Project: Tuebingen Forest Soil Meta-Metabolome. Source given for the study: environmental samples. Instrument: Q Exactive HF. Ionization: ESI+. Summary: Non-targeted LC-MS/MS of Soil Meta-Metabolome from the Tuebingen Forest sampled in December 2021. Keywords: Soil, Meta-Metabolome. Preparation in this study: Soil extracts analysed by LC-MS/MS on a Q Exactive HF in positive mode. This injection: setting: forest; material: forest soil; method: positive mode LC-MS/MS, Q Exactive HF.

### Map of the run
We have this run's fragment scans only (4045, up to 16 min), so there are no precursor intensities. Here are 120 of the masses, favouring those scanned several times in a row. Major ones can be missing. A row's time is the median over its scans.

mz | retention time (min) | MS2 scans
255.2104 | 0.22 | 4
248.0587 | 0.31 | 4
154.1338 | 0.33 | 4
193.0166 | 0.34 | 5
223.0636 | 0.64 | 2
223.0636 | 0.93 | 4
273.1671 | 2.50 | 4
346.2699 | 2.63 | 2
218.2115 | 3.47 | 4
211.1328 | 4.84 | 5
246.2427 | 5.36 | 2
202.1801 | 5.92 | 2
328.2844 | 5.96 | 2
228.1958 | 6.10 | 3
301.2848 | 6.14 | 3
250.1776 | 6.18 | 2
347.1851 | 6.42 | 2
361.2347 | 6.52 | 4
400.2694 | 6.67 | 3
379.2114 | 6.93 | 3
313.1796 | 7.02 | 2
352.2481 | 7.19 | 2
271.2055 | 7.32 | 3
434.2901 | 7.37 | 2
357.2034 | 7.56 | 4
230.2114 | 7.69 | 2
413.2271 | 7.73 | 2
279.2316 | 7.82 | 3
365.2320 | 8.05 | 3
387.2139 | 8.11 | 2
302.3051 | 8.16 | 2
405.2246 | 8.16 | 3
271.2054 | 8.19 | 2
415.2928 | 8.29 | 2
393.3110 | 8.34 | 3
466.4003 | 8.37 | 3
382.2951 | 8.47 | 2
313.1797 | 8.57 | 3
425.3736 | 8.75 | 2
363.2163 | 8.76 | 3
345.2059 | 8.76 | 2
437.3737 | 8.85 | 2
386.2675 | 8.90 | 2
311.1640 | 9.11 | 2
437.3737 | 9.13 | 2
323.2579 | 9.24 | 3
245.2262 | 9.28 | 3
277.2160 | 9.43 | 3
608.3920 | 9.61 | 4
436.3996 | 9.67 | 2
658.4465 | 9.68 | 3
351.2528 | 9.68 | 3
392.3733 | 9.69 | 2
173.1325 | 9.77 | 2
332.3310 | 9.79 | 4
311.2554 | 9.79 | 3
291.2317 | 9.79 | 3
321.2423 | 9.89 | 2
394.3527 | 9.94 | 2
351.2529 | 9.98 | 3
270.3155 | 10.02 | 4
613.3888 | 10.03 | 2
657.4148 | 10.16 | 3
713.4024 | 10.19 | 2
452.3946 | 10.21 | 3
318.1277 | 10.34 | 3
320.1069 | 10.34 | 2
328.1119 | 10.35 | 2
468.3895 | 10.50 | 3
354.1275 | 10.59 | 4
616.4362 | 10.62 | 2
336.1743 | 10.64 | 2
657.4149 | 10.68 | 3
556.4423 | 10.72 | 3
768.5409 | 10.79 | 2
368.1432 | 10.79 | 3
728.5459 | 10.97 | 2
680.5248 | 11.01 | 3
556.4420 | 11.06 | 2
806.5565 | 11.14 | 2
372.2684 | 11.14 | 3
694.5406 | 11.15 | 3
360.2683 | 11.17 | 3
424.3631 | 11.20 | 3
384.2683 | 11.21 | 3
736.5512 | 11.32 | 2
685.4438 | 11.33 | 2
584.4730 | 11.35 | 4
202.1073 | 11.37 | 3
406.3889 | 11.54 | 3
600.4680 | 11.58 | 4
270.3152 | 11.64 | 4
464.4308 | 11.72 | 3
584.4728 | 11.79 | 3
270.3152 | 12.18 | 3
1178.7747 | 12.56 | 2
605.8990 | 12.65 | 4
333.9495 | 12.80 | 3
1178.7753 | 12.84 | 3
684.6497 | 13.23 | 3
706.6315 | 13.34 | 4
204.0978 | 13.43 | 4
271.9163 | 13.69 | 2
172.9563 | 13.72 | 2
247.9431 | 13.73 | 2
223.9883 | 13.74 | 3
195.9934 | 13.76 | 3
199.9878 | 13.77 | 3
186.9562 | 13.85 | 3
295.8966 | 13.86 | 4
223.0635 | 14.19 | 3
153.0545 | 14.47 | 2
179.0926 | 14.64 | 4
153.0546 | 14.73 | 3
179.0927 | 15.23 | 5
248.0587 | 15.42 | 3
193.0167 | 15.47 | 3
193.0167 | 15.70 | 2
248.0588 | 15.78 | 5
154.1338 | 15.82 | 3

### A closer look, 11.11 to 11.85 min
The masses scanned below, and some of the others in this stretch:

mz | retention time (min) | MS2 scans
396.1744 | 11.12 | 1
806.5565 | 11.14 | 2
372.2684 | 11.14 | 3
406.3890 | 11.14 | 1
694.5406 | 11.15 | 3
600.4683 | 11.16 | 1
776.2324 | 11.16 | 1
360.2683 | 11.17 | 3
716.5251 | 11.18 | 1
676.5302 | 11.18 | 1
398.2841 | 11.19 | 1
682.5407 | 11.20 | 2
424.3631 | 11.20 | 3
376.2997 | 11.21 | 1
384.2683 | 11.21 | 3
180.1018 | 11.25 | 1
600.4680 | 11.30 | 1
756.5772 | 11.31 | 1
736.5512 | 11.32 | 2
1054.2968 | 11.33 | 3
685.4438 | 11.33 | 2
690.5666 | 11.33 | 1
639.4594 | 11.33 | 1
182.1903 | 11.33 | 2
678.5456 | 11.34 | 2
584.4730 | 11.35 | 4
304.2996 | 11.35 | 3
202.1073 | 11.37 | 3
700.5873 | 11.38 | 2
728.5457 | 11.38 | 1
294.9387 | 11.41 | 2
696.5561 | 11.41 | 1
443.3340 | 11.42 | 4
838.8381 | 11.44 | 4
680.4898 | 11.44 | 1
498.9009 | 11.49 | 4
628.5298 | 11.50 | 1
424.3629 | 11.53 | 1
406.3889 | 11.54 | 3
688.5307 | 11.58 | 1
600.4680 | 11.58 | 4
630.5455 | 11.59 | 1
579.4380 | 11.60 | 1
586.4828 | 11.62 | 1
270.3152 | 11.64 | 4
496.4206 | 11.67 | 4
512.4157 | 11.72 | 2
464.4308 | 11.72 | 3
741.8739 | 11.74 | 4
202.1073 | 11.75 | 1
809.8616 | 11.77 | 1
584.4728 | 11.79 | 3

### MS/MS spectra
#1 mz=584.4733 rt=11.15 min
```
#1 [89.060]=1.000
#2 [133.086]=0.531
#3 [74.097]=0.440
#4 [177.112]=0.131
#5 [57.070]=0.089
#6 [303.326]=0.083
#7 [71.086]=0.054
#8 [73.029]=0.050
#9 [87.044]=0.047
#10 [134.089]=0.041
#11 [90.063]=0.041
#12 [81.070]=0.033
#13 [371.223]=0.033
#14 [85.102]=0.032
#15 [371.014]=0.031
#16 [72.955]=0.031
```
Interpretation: Composition C30H66NO9+; not identified further. Estimated probability 0.97. Likely class: Organooxygen compounds.
Peak assignments:
177.112 C8H17O4+
89.060 C4H9O2+
87.044 C4H7O2+
73.029 C3H5O2+
71.086 C5H11+
57.070 C4H9+

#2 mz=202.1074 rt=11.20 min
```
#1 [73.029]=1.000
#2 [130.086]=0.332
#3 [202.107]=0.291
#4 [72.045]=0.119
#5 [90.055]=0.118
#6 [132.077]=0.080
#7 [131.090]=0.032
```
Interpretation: Composition C9H16NO4+; not identified further. Estimated probability 0.99.
Peak assignments:
202.107 precursor
130.086 C6H12NO2+ loss of C3H4O2
90.055 C3H8NO2+
73.029 C3H5O2+
72.045 C3H6NO+

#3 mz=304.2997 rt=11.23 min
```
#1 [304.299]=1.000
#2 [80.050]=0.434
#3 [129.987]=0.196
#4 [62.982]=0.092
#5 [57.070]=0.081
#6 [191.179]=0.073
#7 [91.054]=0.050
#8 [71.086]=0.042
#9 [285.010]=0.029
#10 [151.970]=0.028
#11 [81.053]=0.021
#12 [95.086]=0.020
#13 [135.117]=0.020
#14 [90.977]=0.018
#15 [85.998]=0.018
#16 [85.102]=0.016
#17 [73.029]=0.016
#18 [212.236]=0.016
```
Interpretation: [M]+ of C21H38N: Cetylpyridinium, CCCCCCCCCCCCCCCC[n+]1ccccc1, or an isomer much like it. Estimated probability 0.92. Likely class: Pyridines and derivatives.
Peak assignments:
304.299 precursor
191.179 C14H23+
135.117 C10H15+
95.086 C7H11+
91.054 C7H7+
80.050 C5H6N+
71.086 C5H11+
57.070 C4H9+

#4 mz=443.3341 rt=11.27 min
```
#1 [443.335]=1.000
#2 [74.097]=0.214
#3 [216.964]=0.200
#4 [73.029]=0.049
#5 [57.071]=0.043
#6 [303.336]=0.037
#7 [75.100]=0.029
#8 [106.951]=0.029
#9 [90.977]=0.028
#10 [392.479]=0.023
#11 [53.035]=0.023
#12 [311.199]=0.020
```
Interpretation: Composition C23H48NaO6+; not identified further. This ion alone may not settle the call.

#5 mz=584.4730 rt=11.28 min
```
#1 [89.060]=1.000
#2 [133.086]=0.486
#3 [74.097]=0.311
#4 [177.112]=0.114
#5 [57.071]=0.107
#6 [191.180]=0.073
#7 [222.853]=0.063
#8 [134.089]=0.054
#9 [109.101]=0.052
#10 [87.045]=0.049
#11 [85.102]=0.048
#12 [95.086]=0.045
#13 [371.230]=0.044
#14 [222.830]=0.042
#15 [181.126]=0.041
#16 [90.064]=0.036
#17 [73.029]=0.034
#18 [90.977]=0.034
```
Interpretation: Composition C30H66NO9+; not identified further. Estimated probability 0.97.
Peak assignments:
191.180 C14H23+
177.112 C8H17O4+
109.101 C8H13+
95.086 C7H11+
89.060 C4H9O2+
87.045 C4H7O2+
85.102 C6H13+
57.071 C4H9+

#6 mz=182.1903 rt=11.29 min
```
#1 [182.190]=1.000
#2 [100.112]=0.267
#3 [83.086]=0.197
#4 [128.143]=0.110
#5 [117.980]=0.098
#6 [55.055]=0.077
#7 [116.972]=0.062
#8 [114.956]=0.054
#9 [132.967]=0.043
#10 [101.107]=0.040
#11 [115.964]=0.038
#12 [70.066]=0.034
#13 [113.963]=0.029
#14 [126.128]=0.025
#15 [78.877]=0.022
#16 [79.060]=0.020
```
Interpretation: Composition C12H24N+; not identified further. Estimated probability 1.00.
Peak assignments:
182.190 precursor
128.143 C8H18N+ loss of C4H6
126.128 C8H16N+ loss of C4H8
100.112 C6H14N+ loss of C6H10
83.086 C6H11+ loss of C6H13N
70.066 C4H8N+
55.055 C4H7+

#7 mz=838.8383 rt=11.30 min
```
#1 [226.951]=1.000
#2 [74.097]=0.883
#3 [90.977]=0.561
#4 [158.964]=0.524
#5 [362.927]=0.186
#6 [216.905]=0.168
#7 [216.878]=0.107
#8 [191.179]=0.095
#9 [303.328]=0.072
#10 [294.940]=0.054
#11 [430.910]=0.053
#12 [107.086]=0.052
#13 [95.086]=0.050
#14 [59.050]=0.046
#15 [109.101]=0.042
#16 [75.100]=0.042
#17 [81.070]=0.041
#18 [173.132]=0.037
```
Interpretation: Low-mass fragments fit 107.086 C8H11+, 95.086 C7H11+.

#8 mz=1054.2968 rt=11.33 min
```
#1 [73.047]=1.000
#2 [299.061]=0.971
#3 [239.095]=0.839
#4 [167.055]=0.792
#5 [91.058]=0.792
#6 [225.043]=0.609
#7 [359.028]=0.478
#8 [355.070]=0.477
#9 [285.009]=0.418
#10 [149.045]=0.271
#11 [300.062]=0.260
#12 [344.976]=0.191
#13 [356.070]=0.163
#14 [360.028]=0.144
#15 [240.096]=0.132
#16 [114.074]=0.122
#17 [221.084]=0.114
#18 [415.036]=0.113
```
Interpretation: Reads as siloxane background ion. Estimated probability 0.95.

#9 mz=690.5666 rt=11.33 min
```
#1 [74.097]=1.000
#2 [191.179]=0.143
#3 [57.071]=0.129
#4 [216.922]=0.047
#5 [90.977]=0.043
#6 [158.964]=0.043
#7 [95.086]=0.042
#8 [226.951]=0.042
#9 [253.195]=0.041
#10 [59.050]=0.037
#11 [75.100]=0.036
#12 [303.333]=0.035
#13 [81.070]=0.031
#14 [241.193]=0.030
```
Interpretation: Formula candidates: C42H76NO6+ 0.77. If C42H76NO6+: fragments: 253.195 C19H25+, 191.179 C14H23+, 95.086 C7H11+, 57.071 C4H9+.

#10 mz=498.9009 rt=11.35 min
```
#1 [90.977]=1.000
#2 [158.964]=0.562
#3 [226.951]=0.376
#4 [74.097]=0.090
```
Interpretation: Reads as salt cluster ion. Estimated probability 0.96.

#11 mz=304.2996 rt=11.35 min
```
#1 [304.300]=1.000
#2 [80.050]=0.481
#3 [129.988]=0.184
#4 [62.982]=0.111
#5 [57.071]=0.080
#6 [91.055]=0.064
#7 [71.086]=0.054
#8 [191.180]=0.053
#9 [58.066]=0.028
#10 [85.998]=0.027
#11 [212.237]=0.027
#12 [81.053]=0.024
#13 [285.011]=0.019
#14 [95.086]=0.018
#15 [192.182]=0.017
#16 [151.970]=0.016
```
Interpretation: [M]+ of C21H38N: Cetylpyridinium, CCCCCCCCCCCCCCCC[n+]1ccccc1, or an isomer much like it. Estimated probability 0.92. Likely class: Pyridines and derivatives.
Peak assignments:
304.300 precursor
212.237 C14H30N+ loss of C7H8
191.180 C14H23+
91.055 C7H7+
80.050 C5H6N+
71.086 C5H11+
58.066 C3H8N+
57.071 C4H9+

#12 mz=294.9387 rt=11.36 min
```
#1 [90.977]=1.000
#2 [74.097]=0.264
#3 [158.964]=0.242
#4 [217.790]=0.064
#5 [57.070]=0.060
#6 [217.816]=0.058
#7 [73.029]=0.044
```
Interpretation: Reads as salt cluster ion. Estimated probability 0.80.

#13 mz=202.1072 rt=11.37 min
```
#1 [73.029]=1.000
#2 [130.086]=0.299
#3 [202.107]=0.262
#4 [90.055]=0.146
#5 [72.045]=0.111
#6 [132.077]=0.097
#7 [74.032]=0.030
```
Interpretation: Composition C9H16NO4+; not identified further. Estimated probability 0.99.
Peak assignments:
202.107 precursor
130.086 C6H12NO2+ loss of C3H4O2
90.055 C3H8NO2+
73.029 C3H5O2+
72.045 C3H6NO+

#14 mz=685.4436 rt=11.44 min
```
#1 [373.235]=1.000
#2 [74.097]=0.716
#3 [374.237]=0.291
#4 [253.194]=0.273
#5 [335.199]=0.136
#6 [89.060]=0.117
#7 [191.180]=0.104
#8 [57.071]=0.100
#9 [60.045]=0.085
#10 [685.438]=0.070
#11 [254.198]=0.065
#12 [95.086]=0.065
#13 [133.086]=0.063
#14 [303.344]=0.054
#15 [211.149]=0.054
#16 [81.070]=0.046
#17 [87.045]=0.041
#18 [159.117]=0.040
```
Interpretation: Low-mass fragments fit 95.086 C7H11+, 89.060 C4H9O2+, 74.097 C4H12N+.

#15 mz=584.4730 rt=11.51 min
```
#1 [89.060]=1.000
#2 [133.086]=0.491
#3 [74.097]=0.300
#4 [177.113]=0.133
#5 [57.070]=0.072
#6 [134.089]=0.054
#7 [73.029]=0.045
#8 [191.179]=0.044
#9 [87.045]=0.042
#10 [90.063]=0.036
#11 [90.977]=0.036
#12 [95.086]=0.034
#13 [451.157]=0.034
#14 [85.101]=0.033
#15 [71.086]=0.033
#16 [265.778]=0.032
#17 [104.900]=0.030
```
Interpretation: Composition C30H66NO9+; not identified further. Estimated probability 0.97. Likely class: Organooxygen compounds.
Peak assignments:
191.179 C14H23+
177.113 C8H17O4+
89.060 C4H9O2+
87.045 C4H7O2+
73.029 C3H5O2+
57.070 C4H9+

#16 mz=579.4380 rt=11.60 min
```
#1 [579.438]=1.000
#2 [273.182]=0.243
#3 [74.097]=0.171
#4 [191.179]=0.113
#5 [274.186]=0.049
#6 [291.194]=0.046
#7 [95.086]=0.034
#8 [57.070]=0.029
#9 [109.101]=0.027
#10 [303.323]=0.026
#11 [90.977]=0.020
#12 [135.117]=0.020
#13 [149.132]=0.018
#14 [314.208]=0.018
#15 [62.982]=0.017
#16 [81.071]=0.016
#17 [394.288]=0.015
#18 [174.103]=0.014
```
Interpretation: Low-mass fragments fit 135.117 C10H15+, 109.101 C8H13+, 95.086 C7H11+, 74.097 C4H12N+, 57.070 C4H9+.

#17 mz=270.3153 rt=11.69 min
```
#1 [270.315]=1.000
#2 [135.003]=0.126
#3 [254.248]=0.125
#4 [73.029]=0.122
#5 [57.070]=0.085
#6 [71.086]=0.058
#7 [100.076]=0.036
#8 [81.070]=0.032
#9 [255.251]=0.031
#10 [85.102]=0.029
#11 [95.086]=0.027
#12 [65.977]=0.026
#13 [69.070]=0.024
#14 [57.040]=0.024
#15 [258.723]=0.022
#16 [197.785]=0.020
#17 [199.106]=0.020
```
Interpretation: Low-mass fragments fit 85.102 C6H13+, 71.086 C5H11+, 69.070 C5H9+, 57.070 C4H9+.

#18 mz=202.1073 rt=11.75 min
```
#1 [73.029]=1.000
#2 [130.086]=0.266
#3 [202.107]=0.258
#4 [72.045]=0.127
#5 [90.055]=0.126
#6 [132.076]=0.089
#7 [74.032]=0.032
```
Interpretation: Composition C9H16NO4+; not identified further. Estimated probability 0.99.
Peak assignments:
202.107 precursor
130.086 C6H12NO2+ loss of C3H4O2
90.055 C3H8NO2+
73.029 C3H5O2+
72.045 C3H6NO+

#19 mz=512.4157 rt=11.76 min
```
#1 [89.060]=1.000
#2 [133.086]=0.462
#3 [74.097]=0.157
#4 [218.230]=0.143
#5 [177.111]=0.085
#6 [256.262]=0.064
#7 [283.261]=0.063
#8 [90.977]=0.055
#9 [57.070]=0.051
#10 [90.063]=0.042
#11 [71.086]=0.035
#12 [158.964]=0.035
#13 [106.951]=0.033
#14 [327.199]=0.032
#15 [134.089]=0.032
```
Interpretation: Tentatively Dodecylheptaglycol, CCCCCCCCCCCCOCCOCCOCCOCCOCCOCCOCCO or a related isomer (C26H54O8, [M+NH4]+). Estimated probability 0.58.
Peak assignments:
177.111 C8H17O4+
89.060 C4H9O2+
57.070 C4H9+

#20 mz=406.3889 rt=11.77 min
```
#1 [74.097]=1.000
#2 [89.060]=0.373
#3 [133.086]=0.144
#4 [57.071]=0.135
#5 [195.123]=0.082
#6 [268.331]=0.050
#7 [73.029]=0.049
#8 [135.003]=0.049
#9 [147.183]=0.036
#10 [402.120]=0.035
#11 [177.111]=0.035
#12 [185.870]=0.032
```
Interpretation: Ion formula probably C23H52NO4+. Estimated probability 0.78.
Peak assignments:
73.029 C3H5O2+
57.071 C4H9+

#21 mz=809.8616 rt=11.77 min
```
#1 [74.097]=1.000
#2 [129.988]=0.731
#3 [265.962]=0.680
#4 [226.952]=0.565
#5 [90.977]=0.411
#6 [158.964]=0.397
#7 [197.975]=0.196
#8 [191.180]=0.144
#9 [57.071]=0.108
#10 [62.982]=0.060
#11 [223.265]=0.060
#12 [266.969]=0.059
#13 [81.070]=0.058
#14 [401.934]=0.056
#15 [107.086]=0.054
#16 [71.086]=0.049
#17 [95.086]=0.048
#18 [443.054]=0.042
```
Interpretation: Low-mass fragments fit 107.086 C8H11+, 81.070 C6H9+, 74.097 C4H12N+.

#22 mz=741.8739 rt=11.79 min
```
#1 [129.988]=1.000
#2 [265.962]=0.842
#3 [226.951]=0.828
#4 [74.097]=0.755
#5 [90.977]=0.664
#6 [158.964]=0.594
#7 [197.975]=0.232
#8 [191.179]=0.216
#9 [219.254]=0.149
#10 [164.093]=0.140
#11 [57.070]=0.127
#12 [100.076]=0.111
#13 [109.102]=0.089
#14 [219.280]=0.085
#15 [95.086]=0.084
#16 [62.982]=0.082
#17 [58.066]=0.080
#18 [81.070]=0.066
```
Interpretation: Low-mass fragments fit 109.102 C8H13+, 100.076 C5H10NO+, 95.086 C7H11+, 81.070 C6H9+, 74.097 C4H12N+, 57.070 C4H9+.

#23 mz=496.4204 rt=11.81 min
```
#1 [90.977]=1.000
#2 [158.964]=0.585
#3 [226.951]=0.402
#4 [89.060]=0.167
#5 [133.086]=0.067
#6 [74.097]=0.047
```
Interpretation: Ion formula probably C26H58NO7+. Some main peaks are unassigned, so the spectrum may be mixed.

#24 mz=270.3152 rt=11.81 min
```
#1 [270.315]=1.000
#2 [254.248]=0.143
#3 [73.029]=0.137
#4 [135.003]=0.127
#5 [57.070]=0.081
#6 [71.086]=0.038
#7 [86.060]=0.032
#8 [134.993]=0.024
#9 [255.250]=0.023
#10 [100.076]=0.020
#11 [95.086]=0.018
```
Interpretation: Ion formula probably C18H40N+. This spectrum alone may not be enough to confirm it.

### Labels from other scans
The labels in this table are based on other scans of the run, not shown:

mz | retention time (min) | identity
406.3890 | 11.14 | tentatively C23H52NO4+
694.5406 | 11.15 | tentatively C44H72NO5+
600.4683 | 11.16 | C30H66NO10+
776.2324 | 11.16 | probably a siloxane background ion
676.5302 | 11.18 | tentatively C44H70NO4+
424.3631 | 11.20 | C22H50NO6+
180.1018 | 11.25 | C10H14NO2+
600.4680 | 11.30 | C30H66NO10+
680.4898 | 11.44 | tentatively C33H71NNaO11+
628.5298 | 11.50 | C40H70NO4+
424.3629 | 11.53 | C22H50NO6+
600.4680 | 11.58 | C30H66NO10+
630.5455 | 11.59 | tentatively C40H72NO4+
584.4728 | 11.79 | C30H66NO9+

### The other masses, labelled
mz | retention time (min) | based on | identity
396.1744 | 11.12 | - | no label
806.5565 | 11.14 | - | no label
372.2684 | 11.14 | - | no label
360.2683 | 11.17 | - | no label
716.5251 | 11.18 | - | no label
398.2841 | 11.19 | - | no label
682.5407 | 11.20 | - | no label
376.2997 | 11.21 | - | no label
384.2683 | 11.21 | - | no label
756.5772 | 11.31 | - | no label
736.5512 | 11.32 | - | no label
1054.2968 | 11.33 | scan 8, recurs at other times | probably a siloxane background ion (perhaps background, or a peak's tail)
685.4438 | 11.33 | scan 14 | no label
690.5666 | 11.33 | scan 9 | no label
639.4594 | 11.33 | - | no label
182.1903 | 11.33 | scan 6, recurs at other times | C12H24N+ (perhaps background, or a peak's tail)
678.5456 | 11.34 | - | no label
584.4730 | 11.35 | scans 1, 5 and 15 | C30H66NO9+
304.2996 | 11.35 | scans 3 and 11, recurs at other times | Cetylpyridinium or an isomer, C21H38N [M]+, usually a lab contaminant (perhaps background, or a peak's tail)
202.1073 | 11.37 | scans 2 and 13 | C9H16NO4+
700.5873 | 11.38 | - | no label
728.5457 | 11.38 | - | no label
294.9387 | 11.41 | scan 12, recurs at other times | probably a salt cluster ion (perhaps background, or a peak's tail)
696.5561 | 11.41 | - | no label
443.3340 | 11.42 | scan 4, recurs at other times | probably C23H48NaO6+ (perhaps background, or a peak's tail)
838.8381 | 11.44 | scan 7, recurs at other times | no label (perhaps background, or a peak's tail)
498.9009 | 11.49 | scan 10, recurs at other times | probably a salt cluster ion (perhaps background, or a peak's tail)
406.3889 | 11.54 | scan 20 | tentatively C23H52NO4+
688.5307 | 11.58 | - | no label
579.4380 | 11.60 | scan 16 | no label
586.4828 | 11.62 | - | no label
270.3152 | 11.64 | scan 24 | tentatively C18H40N+
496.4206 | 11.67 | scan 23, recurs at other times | tentatively C26H58NO7+ (the spectrum may be mixed) (perhaps background, or a peak's tail)
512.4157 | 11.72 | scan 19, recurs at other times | tentatively Dodecylheptaglycol or an isomer, C26H54O8 [M+NH4]+, usually a lab contaminant (perhaps background, or a peak's tail)
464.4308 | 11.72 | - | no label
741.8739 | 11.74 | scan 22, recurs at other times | no label (perhaps background, or a peak's tail)
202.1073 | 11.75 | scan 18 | C9H16NO4+
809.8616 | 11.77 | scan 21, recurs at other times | no label (perhaps background, or a peak's tail)